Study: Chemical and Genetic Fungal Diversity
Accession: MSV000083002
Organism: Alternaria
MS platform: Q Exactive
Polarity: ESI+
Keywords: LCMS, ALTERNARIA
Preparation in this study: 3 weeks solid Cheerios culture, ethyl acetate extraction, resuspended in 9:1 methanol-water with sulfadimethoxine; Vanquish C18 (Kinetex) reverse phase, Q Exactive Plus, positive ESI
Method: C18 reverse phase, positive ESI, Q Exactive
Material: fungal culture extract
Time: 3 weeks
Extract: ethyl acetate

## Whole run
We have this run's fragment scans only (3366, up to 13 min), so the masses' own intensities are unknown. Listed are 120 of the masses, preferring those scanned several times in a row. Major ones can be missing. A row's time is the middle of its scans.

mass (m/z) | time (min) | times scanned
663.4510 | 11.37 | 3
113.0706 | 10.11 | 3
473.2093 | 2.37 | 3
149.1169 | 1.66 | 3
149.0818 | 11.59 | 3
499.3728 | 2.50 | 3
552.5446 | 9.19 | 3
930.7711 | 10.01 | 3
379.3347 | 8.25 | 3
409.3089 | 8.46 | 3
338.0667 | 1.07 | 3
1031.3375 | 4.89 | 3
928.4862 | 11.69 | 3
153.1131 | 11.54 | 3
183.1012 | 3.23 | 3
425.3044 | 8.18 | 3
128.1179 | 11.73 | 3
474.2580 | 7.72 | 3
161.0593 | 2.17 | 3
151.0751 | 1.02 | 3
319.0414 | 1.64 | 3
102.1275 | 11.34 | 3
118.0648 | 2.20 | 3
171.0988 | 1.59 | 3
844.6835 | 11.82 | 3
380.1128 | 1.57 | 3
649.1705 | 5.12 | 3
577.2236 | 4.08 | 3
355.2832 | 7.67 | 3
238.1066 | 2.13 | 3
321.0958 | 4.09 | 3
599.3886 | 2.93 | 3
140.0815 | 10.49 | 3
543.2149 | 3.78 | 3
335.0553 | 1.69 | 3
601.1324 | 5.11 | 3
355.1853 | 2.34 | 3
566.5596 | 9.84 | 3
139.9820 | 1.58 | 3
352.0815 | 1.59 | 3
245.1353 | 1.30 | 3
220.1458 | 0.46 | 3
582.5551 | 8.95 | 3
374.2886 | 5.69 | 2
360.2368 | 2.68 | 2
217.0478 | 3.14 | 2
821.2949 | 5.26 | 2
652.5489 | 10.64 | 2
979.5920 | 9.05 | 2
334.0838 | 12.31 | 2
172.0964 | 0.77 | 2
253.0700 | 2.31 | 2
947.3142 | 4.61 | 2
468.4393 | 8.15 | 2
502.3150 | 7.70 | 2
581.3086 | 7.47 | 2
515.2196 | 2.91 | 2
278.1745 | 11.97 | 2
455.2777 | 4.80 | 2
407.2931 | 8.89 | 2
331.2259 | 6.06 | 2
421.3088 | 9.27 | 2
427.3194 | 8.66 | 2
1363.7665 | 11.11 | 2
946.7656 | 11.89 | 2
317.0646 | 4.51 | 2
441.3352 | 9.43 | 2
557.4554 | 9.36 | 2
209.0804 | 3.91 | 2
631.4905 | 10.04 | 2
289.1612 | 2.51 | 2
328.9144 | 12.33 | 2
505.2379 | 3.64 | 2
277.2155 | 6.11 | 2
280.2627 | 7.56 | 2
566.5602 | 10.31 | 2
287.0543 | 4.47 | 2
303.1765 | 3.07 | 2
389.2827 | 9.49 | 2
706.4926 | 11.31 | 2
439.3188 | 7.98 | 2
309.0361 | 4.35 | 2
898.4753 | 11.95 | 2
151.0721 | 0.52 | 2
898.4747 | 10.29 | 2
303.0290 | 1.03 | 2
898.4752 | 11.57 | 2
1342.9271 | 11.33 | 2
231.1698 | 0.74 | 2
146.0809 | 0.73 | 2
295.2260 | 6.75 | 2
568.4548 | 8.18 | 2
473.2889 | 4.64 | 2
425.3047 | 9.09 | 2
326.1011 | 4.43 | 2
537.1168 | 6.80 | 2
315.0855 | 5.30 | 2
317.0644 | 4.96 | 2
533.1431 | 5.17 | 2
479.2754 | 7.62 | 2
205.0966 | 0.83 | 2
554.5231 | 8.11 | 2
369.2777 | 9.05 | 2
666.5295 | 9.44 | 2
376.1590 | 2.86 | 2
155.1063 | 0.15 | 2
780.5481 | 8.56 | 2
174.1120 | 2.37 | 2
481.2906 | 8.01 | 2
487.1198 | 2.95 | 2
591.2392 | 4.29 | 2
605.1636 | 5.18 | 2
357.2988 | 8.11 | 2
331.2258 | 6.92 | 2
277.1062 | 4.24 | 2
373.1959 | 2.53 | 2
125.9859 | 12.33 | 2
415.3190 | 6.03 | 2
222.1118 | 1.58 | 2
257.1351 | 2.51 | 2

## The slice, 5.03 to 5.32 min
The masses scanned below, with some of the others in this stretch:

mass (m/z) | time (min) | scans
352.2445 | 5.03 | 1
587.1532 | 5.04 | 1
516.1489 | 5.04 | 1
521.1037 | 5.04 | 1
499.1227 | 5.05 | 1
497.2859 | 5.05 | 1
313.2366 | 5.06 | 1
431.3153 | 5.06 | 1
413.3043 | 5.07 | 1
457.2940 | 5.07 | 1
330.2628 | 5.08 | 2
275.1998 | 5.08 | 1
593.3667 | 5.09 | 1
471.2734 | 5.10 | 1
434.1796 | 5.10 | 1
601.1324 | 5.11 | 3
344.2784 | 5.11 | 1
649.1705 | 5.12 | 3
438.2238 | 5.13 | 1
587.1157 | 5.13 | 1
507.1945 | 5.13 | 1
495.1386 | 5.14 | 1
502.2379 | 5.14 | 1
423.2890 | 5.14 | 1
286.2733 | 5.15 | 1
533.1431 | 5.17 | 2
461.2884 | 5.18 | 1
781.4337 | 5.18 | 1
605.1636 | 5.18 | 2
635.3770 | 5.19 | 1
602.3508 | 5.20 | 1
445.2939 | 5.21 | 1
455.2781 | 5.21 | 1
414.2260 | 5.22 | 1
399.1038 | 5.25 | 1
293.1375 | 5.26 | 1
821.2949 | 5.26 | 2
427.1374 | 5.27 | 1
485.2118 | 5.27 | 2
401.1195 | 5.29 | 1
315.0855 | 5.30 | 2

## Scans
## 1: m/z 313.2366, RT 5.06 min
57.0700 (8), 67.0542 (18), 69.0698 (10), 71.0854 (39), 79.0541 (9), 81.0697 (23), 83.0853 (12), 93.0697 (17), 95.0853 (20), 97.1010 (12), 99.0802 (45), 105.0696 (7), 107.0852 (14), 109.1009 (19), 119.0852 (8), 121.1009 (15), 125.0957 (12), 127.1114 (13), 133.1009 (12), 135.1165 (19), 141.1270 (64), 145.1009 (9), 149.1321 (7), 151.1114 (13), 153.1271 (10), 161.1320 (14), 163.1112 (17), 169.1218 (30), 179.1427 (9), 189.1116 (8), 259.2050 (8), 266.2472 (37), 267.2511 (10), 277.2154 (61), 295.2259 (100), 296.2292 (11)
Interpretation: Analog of FA 18:2;O; mass difference +15.9949, +O. So [M+H]+ of C18H32O4. The formula is firmer than the structure.
Peaks: m/z 295.2259 C18H31O3+ loss of H2O; m/z 277.2154 C18H29O2+ loss of 2 H2O; m/z 259.2050 C18H27O+ loss of 3 H2O; m/z 179.1427 C12H19O+; m/z 169.1218 C10H17O2+; m/z 163.1112 C11H15O+; m/z 161.1320 C12H17+; m/z 153.1271 C10H17O+; m/z 151.1114 C10H15O+; m/z 149.1321 C11H17+; m/z 145.1009 C11H13+; m/z 135.1165 C10H15+; m/z 133.1009 C10H13+; m/z 127.1114 C8H15O+; m/z 125.0957 C8H13O+; m/z 121.1009 C9H13+; m/z 119.0852 C9H11+; m/z 109.1009 C8H13+; m/z 107.0852 C8H11+; m/z 105.0696 C8H9+; m/z 99.0802 C6H11O+; m/z 97.1010 C7H13+; m/z 95.0853 C7H11+; m/z 93.0697 C7H9+; m/z 83.0853 C6H11+; m/z 81.0697 C6H9+; m/z 79.0541 C6H7+; m/z 71.0854 C5H11+; m/z 69.0698 C5H9+; m/z 67.0542 C5H7+; m/z 57.0700 C4H9+

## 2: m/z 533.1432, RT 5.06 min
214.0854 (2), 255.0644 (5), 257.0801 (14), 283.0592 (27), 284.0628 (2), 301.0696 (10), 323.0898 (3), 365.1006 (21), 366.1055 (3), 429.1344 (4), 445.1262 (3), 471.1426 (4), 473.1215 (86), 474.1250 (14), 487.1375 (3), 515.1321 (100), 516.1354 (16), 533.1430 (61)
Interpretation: Ion C29H25O10+, likely [M+H]+ of C29H24O10; structure open.
Peaks: m/z 533.1430 C29H25O10+ precursor; m/z 515.1321 C29H23O9+ loss of H2O; m/z 473.1215 C27H21O8+ loss of C2H4O2; m/z 365.1006 C21H17O6+; m/z 301.0696 C16H13O6+; m/z 283.0592 C16H11O5+; m/z 257.0801 C15H13O4+; m/z 255.0644 C15H11O4+

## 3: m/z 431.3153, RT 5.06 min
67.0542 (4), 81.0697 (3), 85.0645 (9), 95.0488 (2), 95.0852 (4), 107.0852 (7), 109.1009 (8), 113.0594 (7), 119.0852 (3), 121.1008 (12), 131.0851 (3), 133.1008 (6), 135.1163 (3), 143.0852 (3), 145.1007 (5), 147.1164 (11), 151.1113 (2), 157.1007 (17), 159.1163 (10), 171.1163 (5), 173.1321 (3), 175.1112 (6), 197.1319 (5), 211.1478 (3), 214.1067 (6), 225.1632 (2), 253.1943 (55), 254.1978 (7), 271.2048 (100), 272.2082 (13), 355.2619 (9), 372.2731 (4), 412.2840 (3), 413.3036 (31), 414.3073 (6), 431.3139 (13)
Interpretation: Ion C27H43O4+, likely [M+H]+ of C27H42O4; structure open.
Peaks: m/z 431.3139 C27H43O4+ precursor; m/z 413.3036 C27H41O3+ loss of H2O; m/z 355.2619 C24H35O2+ loss of C3H8O2; m/z 271.2048 C19H27O+; m/z 253.1943 C19H25+; m/z 197.1319 C15H17+; m/z 175.1112 C12H15O+; m/z 171.1163 C13H15+; m/z 159.1163 C12H15+; m/z 157.1007 C12H13+; m/z 147.1164 C11H15+; m/z 145.1007 C11H13+; m/z 133.1008 C10H13+; m/z 121.1008 C9H13+; m/z 113.0594 C6H9O2+; m/z 109.1009 C8H13+; m/z 107.0852 C8H11+; m/z 85.0645 C5H9O+

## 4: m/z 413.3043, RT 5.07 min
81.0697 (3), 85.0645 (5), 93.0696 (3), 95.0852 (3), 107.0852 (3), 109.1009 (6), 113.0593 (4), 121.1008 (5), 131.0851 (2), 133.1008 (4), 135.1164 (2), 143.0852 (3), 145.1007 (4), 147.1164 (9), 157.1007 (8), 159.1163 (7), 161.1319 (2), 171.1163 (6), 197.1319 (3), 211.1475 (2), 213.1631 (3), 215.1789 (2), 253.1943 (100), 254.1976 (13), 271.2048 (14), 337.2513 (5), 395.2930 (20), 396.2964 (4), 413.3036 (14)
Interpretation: Elutes with scan 3, and together they fit one molecule, C27H42O4, as [M+H]+ there and [M+H-H2O]+ here. So this ion is probably C27H41O3+.
Peaks: m/z 413.3036 C27H41O3+ precursor; m/z 395.2930 C27H39O2+ loss of H2O; m/z 271.2048 C19H27O+; m/z 253.1943 C19H25+; m/z 215.1789 C16H23+; m/z 213.1631 C16H21+; m/z 211.1475 C16H19+; m/z 171.1163 C13H15+; m/z 161.1319 C12H17+; m/z 159.1163 C12H15+; m/z 157.1007 C12H13+; m/z 147.1164 C11H15+; m/z 145.1007 C11H13+; m/z 143.0852 C11H11+; m/z 135.1164 C10H15+; m/z 133.1008 C10H13+; m/z 131.0851 C10H11+; m/z 121.1008 C9H13+; m/z 109.1009 C8H13+; m/z 107.0852 C8H11+; m/z 95.0852 C7H11+; m/z 93.0696 C7H9+; m/z 81.0697 C6H9+

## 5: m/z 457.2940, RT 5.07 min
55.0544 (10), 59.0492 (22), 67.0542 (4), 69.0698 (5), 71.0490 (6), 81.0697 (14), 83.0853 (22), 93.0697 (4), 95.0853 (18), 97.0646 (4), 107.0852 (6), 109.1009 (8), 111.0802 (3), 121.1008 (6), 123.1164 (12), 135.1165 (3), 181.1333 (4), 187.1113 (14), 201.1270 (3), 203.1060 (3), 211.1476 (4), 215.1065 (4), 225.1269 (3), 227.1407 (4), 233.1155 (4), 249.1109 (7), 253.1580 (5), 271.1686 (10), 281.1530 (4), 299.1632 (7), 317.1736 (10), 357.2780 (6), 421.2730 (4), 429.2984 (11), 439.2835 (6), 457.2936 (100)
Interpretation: The ion is C28H41O5+. This scan alone may not settle the call.
Peaks: m/z 457.2936 C28H41O5+ precursor; m/z 439.2835 C28H39O4+ loss of H2O; m/z 429.2984 C27H41O4+ loss of CO; m/z 421.2730 C28H37O3+ loss of 2 H2O; m/z 357.2780 C24H37O2+; m/z 317.1736 C19H25O4+; m/z 299.1632 C19H23O3+; m/z 281.1530 C19H21O2+; m/z 271.1686 C18H23O2+; m/z 253.1580 C18H21O+; m/z 249.1109 C14H17O4+; m/z 225.1269 C16H17O+; m/z 215.1065 C14H15O2+; m/z 211.1476 C16H19+; m/z 203.1060 C13H15O2+; m/z 201.1270 C14H17O+; m/z 187.1113 C13H15O+; m/z 135.1165 C10H15+; m/z 123.1164 C9H15+; m/z 121.1008 C9H13+; m/z 111.0802 C7H11O+; m/z 109.1009 C8H13+; m/z 107.0852 C8H11+; m/z 97.0646 C6H9O+; m/z 95.0853 C7H11+; m/z 93.0697 C7H9+; m/z 83.0853 C6H11+; m/z 81.0697 C6H9+; m/z 71.0490 C4H7O+; m/z 69.0698 C5H9+; m/z 67.0542 C5H7+; m/z 59.0492 C3H7O+; m/z 55.0544 C4H7+

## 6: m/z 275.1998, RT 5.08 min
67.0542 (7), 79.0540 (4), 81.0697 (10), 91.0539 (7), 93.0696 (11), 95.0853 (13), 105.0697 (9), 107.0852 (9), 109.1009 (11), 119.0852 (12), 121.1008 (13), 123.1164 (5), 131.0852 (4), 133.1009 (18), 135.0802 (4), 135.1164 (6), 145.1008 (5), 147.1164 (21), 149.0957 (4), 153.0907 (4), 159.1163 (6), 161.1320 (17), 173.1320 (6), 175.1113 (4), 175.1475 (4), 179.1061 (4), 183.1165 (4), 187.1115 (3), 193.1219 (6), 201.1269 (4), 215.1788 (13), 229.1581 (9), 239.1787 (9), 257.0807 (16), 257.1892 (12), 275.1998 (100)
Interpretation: The ion is C18H27O2+. Likely class: Fatty Acyls.
Peaks: m/z 275.1998 C18H27O2+ precursor; m/z 257.1892 C18H25O+ loss of H2O; m/z 239.1787 C18H23+ loss of 2 H2O; m/z 229.1581 C16H21O+ loss of C2H6O; m/z 215.1788 C16H23+ loss of C2H4O2; m/z 201.1269 C14H17O+ loss of C4H10O; m/z 193.1219 C12H17O2+ loss of C6H10; m/z 187.1115 C13H15O+ loss of C5H12O; m/z 179.1061 C11H15O2+ loss of C7H12; m/z 175.1475 C13H19+; m/z 175.1113 C12H15O+; m/z 173.1320 C13H17+; m/z 161.1320 C12H17+; m/z 159.1163 C12H15+; m/z 153.0907 C9H13O2+; m/z 149.0957 C10H13O+; m/z 147.1164 C11H15+; m/z 145.1008 C11H13+; m/z 135.1164 C10H15+; m/z 135.0802 C9H11O+; m/z 133.1009 C10H13+; m/z 131.0852 C10H11+; m/z 123.1164 C9H15+; m/z 121.1008 C9H13+; m/z 119.0852 C9H11+; m/z 109.1009 C8H13+; m/z 107.0852 C8H11+; m/z 105.0697 C8H9+; m/z 95.0853 C7H11+; m/z 93.0696 C7H9+; m/z 91.0539 C7H7+; m/z 81.0697 C6H9+; m/z 79.0540 C6H7+; m/z 67.0542 C5H7+

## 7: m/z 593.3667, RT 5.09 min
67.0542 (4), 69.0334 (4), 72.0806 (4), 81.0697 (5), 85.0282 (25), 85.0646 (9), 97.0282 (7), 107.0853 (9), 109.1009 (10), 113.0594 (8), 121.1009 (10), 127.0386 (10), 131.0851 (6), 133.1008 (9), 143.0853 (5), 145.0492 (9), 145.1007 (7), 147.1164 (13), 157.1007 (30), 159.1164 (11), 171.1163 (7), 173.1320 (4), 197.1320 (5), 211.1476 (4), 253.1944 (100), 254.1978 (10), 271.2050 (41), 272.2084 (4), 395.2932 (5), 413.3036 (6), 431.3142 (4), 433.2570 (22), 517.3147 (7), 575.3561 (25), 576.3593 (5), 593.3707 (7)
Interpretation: The ion is C33H53O9+. Likely class: Steroids and steroid derivatives.
Peaks: m/z 593.3707 C33H53O9+ precursor; m/z 575.3561 C33H51O8+ loss of H2O; m/z 517.3147 C30H45O7+ loss of C3H8O2; m/z 433.2570 C25H37O6+; m/z 431.3142 C27H43O4+; m/z 413.3036 C27H41O3+; m/z 395.2932 C27H39O2+; m/z 271.2050 C19H27O+; m/z 253.1944 C19H25+; m/z 197.1320 C15H17+; m/z 173.1320 C13H17+; m/z 171.1163 C13H15+; m/z 159.1164 C12H15+; m/z 157.1007 C12H13+; m/z 147.1164 C11H15+; m/z 145.1007 C11H13+; m/z 145.0492 C6H9O4+; m/z 143.0853 C11H11+; m/z 133.1008 C10H13+; m/z 131.0851 C10H11+; m/z 127.0386 C6H7O3+; m/z 121.1009 C9H13+; m/z 113.0594 C6H9O2+; m/z 109.1009 C8H13+; m/z 107.0853 C8H11+; m/z 97.0282 C5H5O2+; m/z 85.0646 C5H9O+; m/z 85.0282 C4H5O2+; m/z 81.0697 C6H9+; m/z 69.0334 C4H5O+

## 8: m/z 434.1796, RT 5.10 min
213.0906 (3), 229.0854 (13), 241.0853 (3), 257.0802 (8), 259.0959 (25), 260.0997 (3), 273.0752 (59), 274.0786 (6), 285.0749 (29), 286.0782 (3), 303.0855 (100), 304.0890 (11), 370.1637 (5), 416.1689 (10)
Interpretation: The ion is C22H28NO8+.
Peaks: m/z 416.1689 C22H26NO7+ loss of H2O; m/z 370.1637 C21H24NO5+ loss of CH2O2 + H2O; m/z 303.0855 C16H15O6+; m/z 285.0749 C16H13O5+; m/z 273.0752 C15H13O5+; m/z 259.0959 C15H15O4+; m/z 257.0802 C15H13O4+; m/z 229.0854 C14H13O3+

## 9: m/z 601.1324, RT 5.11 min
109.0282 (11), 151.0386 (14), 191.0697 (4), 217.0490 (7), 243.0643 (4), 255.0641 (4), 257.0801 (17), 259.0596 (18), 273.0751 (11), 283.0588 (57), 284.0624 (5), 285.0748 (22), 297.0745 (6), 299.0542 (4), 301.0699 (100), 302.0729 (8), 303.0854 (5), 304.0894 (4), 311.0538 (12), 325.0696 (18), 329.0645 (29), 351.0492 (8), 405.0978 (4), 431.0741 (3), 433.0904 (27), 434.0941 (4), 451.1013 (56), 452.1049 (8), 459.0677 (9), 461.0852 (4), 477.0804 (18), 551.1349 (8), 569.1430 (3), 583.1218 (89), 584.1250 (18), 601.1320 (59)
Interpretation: The ion is C32H25O12+.
Peaks: m/z 601.1320 C32H25O12+ precursor; m/z 583.1218 C32H23O11+ loss of H2O; m/z 477.0804 C25H17O10+; m/z 451.1013 C24H19O9+; m/z 433.0904 C24H17O8+; m/z 351.0492 C19H11O7+; m/z 329.0645 C17H13O7+; m/z 325.0696 C18H13O6+; m/z 311.0538 C17H11O6+; m/z 303.0854 C16H15O6+; m/z 301.0699 C16H13O6+; m/z 299.0542 C16H11O6+; m/z 297.0745 C17H13O5+; m/z 285.0748 C16H13O5+; m/z 283.0588 C16H11O5+; m/z 273.0751 C15H13O5+; m/z 259.0596 C14H11O5+; m/z 257.0801 C15H13O4+; m/z 255.0641 C15H11O4+; m/z 217.0490 C12H9O4+; m/z 191.0697 C11H11O3+; m/z 151.0386 C8H7O3+; m/z 109.0282 C6H5O2+

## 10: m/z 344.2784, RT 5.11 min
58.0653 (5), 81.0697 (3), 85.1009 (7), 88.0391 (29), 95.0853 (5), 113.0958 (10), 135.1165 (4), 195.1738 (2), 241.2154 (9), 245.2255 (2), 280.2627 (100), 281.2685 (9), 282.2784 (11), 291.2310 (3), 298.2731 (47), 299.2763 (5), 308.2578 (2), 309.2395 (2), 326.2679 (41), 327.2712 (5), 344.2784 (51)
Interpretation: The ion is C19H38NO4+.
Peaks: m/z 344.2784 C19H38NO4+ precursor; m/z 326.2679 C19H36NO3+ loss of H2O; m/z 298.2731 C18H36NO2+ loss of CH2O2; m/z 282.2784 C18H36NO+ loss of CH2O3; m/z 280.2627 C18H34NO+ loss of CH2O2 + H2O; m/z 241.2154 C15H29O2+; m/z 113.0958 C7H13O+; m/z 95.0853 C7H11+; m/z 88.0391 C3H6NO2+; m/z 85.1009 C6H13+; m/z 58.0653 C3H8N+

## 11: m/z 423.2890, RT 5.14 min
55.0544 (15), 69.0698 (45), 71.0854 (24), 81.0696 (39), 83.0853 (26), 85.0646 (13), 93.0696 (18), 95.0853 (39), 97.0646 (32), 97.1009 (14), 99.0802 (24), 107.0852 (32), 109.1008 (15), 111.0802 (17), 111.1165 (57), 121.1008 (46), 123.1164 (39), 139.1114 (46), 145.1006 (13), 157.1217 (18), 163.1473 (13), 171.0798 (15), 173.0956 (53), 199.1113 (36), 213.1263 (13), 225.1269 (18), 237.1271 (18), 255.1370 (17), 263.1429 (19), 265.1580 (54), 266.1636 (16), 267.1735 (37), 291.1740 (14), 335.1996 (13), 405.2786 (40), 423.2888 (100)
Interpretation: Ion formula probably C28H39O3+.
Peaks: m/z 423.2888 C28H39O3+ precursor; m/z 405.2786 C28H37O2+ loss of H2O; m/z 335.1996 C23H27O2+ loss of C5H12O; m/z 291.1740 C21H23O+; m/z 267.1735 C19H23O+; m/z 265.1580 C19H21O+; m/z 263.1429 C19H19O+; m/z 255.1370 C17H19O2+; m/z 237.1271 C17H17O+; m/z 225.1269 C16H17O+; m/z 213.1263 C15H17O+; m/z 199.1113 C14H15O+; m/z 173.0956 C12H13O+; m/z 171.0798 C12H11O+; m/z 163.1473 C12H19+; m/z 157.1217 C9H17O2+; m/z 145.1006 C11H13+; m/z 139.1114 C9H15O+; m/z 123.1164 C9H15+; m/z 121.1008 C9H13+; m/z 111.1165 C8H15+; m/z 111.0802 C7H11O+; m/z 109.1008 C8H13+; m/z 107.0852 C8H11+; m/z 99.0802 C6H11O+; m/z 97.1009 C7H13+; m/z 97.0646 C6H9O+; m/z 95.0853 C7H11+; m/z 93.0696 C7H9+; m/z 85.0646 C5H9O+; m/z 83.0853 C6H11+; m/z 81.0696 C6H9+; m/z 71.0854 C5H11+; m/z 69.0698 C5H9+; m/z 55.0544 C4H7+

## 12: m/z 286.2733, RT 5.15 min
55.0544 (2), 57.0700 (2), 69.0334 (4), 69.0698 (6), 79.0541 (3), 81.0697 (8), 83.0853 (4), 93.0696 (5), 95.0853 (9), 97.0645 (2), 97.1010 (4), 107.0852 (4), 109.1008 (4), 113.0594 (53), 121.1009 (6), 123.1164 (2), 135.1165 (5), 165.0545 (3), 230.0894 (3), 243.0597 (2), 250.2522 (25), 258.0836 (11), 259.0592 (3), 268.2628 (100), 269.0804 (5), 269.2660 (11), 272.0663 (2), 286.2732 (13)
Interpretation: Ion C17H36NO2+, likely [M+H]+ of C17H35NO2; structure open.
Peaks: m/z 286.2732 C17H36NO2+ precursor; m/z 268.2628 C17H34NO+ loss of H2O; m/z 250.2522 C17H32N+ loss of 2 H2O; m/z 135.1165 C10H15+; m/z 121.1009 C9H13+; m/z 113.0594 C6H9O2+; m/z 107.0852 C8H11+; m/z 95.0853 C7H11+; m/z 93.0696 C7H9+; m/z 81.0697 C6H9+; m/z 69.0698 C5H9+

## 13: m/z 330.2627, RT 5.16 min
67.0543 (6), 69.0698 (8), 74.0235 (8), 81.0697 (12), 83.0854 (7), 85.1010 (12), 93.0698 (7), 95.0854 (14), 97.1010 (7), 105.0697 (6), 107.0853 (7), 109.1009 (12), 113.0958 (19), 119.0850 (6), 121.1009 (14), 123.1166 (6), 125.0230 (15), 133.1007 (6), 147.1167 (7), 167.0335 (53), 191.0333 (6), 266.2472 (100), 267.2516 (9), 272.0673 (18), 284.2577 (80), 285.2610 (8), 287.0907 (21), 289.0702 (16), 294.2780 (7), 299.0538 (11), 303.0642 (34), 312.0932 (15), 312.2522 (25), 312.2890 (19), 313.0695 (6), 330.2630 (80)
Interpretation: Ion C18H36NO4+, likely [M+H]+ of C18H35NO4; structure open.
Ranked candidates for C18H35NO4 [M+H]+: 2-aminooctadecanedioic acid, NC(CCCCCCCCCCCCCCCC(=O)O)C(=O)O, p=0.18; other, p=0.82
Peaks: m/z 330.2630 C18H36NO4+ precursor; m/z 312.2522 C18H34NO3+ loss of H2O; m/z 284.2577 C17H34NO2+ loss of CH2O2; m/z 266.2472 C17H32NO+ loss of CH2O2 + H2O; m/z 147.1167 C11H15+; m/z 133.1007 C10H13+; m/z 125.0230 C6H5O3+; m/z 123.1166 C9H15+; m/z 121.1009 C9H13+; m/z 119.0850 C9H11+; m/z 113.0958 C7H13O+; m/z 109.1009 C8H13+; m/z 107.0853 C8H11+; m/z 105.0697 C8H9+; m/z 97.1010 C7H13+; m/z 95.0854 C7H11+; m/z 93.0698 C7H9+; m/z 85.1010 C6H13+; m/z 83.0854 C6H11+; m/z 81.0697 C6H9+; m/z 74.0235 C2H4NO2+; m/z 69.0698 C5H9+; m/z 67.0543 C5H7+

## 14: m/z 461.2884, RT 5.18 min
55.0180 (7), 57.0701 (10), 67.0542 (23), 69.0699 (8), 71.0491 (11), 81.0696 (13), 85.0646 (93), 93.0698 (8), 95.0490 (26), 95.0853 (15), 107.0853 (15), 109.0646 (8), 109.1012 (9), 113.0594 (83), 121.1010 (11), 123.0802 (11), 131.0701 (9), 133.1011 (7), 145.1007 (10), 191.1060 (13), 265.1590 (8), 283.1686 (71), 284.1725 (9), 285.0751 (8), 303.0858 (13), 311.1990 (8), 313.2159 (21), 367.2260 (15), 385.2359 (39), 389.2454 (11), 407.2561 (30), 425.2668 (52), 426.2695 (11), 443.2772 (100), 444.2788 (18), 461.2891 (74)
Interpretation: The ion is C27H41O6+.
Peaks: m/z 461.2891 C27H41O6+ precursor; m/z 443.2772 C27H39O5+ loss of H2O; m/z 425.2668 C27H37O4+ loss of 2 H2O; m/z 407.2561 C27H35O3+ loss of 3 H2O; m/z 389.2454 C27H33O2+; m/z 385.2359 C24H33O4+ loss of C3H8O2; m/z 367.2260 C24H31O3+; m/z 313.2159 C21H29O2+; m/z 311.1990 C21H27O2+; m/z 283.1686 C19H23O2+; m/z 191.1060 C12H15O2+; m/z 145.1007 C11H13+; m/z 133.1011 C10H13+; m/z 131.0701 C6H11O3+; m/z 123.0802 C8H11O+; m/z 121.1010 C9H13+; m/z 113.0594 C6H9O2+; m/z 109.1012 C8H13+; m/z 109.0646 C7H9O+; m/z 107.0853 C8H11+; m/z 95.0853 C7H11+; m/z 95.0490 C6H7O+; m/z 93.0698 C7H9+; m/z 85.0646 C5H9O+; m/z 81.0696 C6H9+; m/z 71.0491 C4H7O+; m/z 69.0699 C5H9+; m/z 67.0542 C5H7+; m/z 57.0701 C4H9+; m/z 55.0180 C3H3O+

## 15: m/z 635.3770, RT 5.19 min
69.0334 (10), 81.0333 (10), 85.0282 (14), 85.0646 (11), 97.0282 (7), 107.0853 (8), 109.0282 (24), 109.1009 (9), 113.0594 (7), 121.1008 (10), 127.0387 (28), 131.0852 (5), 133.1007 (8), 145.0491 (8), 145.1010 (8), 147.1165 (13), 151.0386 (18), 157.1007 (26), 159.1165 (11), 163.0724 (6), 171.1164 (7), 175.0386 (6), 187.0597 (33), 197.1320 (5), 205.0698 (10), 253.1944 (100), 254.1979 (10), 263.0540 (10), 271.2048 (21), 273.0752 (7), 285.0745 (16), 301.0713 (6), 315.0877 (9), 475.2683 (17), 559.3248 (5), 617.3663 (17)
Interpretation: Ion C35H55O10+, likely [M+H]+ of C35H54O10; structure open.
Peaks: m/z 617.3663 C35H53O9+ loss of H2O; m/z 559.3248 C32H47O8+ loss of C3H8O2; m/z 475.2683 C27H39O7+; m/z 285.0745 C16H13O5+; m/z 273.0752 C15H13O5+; m/z 271.2048 C19H27O+; m/z 263.0540 C13H11O6+; m/z 253.1944 C19H25+; m/z 205.0698 C8H13O6+; m/z 197.1320 C15H17+; m/z 187.0597 C8H11O5+; m/z 175.0386 C10H7O3+; m/z 171.1164 C13H15+; m/z 159.1165 C12H15+; m/z 157.1007 C12H13+; m/z 151.0386 C8H7O3+; m/z 147.1165 C11H15+; m/z 145.1010 C11H13+; m/z 145.0491 C6H9O4+; m/z 133.1007 C10H13+; m/z 131.0852 C10H11+; m/z 127.0387 C6H7O3+; m/z 121.1008 C9H13+; m/z 113.0594 C6H9O2+; m/z 109.1009 C8H13+; m/z 109.0282 C6H5O2+; m/z 107.0853 C8H11+; m/z 97.0282 C5H5O2+; m/z 85.0646 C5H9O+; m/z 85.0282 C4H5O2+; m/z 81.0333 C5H5O+; m/z 69.0334 C4H5O+

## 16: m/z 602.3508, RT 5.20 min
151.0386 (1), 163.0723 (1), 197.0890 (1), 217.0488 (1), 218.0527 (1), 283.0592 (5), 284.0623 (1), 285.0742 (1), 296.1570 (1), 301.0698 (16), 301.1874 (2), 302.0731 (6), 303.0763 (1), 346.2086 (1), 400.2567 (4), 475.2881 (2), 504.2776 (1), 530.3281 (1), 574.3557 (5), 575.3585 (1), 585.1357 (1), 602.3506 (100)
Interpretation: Tentatively 3-Valinedestruxin B, CCC(C)C1NC(=O)C2CCCN2C(=O)C(CC(C)C)OC(=O)CCNC(=O)C(C)N(C)C(=O)C(C(C)C)NC1=O or a related isomer (C29H49N5O7, [M+Na]+).
Peaks: m/z 602.3506 C29H49N5NaO7+ precursor; m/z 574.3557 C28H49N5NaO6+ loss of CO; m/z 530.3281 C26H45N5NaO5+ loss of C3H4O2; m/z 504.2776 C23H39N5NaO6+ loss of C6H10O; m/z 475.2881 C23H40N4NaO5+; m/z 400.2567 C21H35N3NaO3+; m/z 301.1874 C16H26N2NaO2+; m/z 296.1570 C12H23N3NaO4+; m/z 218.0527 C8H9N3NaO3+; m/z 197.0890 C7H14N2NaO3+; m/z 151.0386 C8H7O3+

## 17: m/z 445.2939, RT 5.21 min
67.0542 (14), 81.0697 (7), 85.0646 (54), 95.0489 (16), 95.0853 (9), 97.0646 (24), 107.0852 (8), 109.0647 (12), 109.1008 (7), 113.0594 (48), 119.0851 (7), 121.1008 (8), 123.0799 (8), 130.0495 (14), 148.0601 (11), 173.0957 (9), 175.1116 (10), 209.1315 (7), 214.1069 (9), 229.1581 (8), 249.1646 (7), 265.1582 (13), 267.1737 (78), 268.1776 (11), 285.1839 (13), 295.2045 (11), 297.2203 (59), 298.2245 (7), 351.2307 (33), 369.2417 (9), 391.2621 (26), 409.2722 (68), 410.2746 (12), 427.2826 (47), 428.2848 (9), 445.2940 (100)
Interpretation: The ion is C27H41O5+.
Peaks: m/z 445.2940 C27H41O5+ precursor; m/z 427.2826 C27H39O4+ loss of H2O; m/z 409.2722 C27H37O3+ loss of 2 H2O; m/z 391.2621 C27H35O2+ loss of 3 H2O; m/z 369.2417 C24H33O3+ loss of C3H8O2; m/z 351.2307 C24H31O2+; m/z 297.2203 C21H29O+; m/z 295.2045 C21H27O+; m/z 285.1839 C19H25O2+; m/z 267.1737 C19H23O+; m/z 229.1581 C16H21O+; m/z 209.1315 C16H17+; m/z 175.1116 C12H15O+; m/z 173.0957 C12H13O+; m/z 123.0799 C8H11O+; m/z 121.1008 C9H13+; m/z 119.0851 C9H11+; m/z 113.0594 C6H9O2+; m/z 109.1008 C8H13+; m/z 109.0647 C7H9O+; m/z 107.0852 C8H11+; m/z 97.0646 C6H9O+; m/z 95.0853 C7H11+; m/z 95.0489 C6H7O+; m/z 85.0646 C5H9O+; m/z 81.0697 C6H9+; m/z 67.0542 C5H7+

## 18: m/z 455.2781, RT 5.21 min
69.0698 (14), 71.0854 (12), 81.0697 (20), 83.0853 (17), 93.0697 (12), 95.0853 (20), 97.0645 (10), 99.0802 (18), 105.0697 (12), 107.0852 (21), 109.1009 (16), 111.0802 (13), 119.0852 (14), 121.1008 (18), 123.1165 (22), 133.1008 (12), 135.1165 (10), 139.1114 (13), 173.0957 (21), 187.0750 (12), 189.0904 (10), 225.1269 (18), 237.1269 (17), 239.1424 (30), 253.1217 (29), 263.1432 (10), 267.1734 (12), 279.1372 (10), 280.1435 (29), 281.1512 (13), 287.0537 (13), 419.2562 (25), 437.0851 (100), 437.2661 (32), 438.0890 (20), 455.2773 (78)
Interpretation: The ion is C28H39O5+.
Peaks: m/z 455.2773 C28H39O5+ precursor; m/z 437.2661 C28H37O4+ loss of H2O; m/z 419.2562 C28H35O3+ loss of 2 H2O; m/z 279.1372 C19H19O2+; m/z 267.1734 C19H23O+; m/z 263.1432 C19H19O+; m/z 253.1217 C17H17O2+; m/z 239.1424 C17H19O+; m/z 237.1269 C17H17O+; m/z 225.1269 C16H17O+; m/z 189.0904 C12H13O2+; m/z 187.0750 C12H11O2+; m/z 173.0957 C12H13O+; m/z 139.1114 C9H15O+; m/z 135.1165 C10H15+; m/z 133.1008 C10H13+; m/z 123.1165 C9H15+; m/z 121.1008 C9H13+; m/z 119.0852 C9H11+; m/z 111.0802 C7H11O+; m/z 109.1009 C8H13+; m/z 107.0852 C8H11+; m/z 105.0697 C8H9+; m/z 99.0802 C6H11O+; m/z 97.0645 C6H9O+; m/z 95.0853 C7H11+; m/z 93.0697 C7H9+; m/z 83.0853 C6H11+; m/z 81.0697 C6H9+; m/z 71.0854 C5H11+; m/z 69.0698 C5H9+

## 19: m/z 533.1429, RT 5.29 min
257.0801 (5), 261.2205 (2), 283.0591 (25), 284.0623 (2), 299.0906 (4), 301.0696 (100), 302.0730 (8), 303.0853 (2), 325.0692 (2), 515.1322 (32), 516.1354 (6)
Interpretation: Ion formula probably C29H25O10+.
Peaks: m/z 515.1322 C29H23O9+ loss of H2O; m/z 301.0696 C16H13O6+; m/z 283.0591 C16H11O5+; m/z 257.0801 C15H13O4+

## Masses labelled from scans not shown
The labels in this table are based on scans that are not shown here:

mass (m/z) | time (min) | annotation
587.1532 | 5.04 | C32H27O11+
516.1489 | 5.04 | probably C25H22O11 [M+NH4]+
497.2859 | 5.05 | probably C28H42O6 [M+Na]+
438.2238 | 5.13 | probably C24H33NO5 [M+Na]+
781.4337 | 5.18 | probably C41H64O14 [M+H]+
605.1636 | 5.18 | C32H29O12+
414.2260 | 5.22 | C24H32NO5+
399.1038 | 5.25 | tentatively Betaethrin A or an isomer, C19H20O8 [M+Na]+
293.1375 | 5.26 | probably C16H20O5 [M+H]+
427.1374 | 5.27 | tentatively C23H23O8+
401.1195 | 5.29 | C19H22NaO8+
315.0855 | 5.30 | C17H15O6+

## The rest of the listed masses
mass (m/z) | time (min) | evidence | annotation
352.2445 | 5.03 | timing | probably [M+Na]+ of the molecule that gives 330.2628 (C18H35NO4)
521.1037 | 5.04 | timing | probably [M+Na]+ of the molecule that gives 516.1489 (C25H22O11)
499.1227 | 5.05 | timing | probably [M+H]+ of the molecule that gives 516.1489 (C25H22O11)
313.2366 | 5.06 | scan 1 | probably C18H32O4 [M+H]+
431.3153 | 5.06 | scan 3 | probably C27H42O4 [M+H]+
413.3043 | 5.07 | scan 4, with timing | probably [M+H-H2O]+ of the molecule that gives 431.3153 (C27H42O4)
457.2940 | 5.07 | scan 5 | probably C28H41O5+
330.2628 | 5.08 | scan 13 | probably C18H35NO4 [M+H]+
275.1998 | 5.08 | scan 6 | C18H27O2+
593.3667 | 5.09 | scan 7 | C33H53O9+
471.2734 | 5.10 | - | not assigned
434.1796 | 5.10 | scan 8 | C22H28NO8+
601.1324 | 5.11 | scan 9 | C32H25O12+
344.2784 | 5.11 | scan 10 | C19H38NO4+
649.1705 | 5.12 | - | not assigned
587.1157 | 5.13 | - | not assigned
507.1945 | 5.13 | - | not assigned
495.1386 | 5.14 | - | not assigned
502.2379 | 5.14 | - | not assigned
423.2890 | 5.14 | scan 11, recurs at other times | tentatively C28H39O3+ (perhaps background, or a peak's tail)
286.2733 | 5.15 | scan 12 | probably C17H35NO2 [M+H]+
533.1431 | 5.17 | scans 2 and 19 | probably C29H24O10 [M+H]+
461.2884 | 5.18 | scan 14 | C27H41O6+
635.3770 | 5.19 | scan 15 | probably C35H54O10 [M+H]+
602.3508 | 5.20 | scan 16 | tentatively 3-Valinedestruxin B or an isomer, C29H49N5O7 [M+Na]+
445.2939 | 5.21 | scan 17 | C27H41O5+
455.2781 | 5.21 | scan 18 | C28H39O5+
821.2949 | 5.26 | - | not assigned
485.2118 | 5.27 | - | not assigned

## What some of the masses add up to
- At 5.04 min, 3 masses probably come from one molecule, C25H22O11: 516.1489 [M+NH4]+, 499.1227 [M+H]+ and 521.1037 [M+Na]+.
- At 5.06 min, 2 masses probably come from one molecule, C27H42O4: 431.3153 [M+H]+ and 413.3043 [M+H-H2O]+.
- At 5.08 min, 2 masses probably come from one molecule, C18H35NO4: 330.2628 [M+H]+ and 352.2445 [M+Na]+.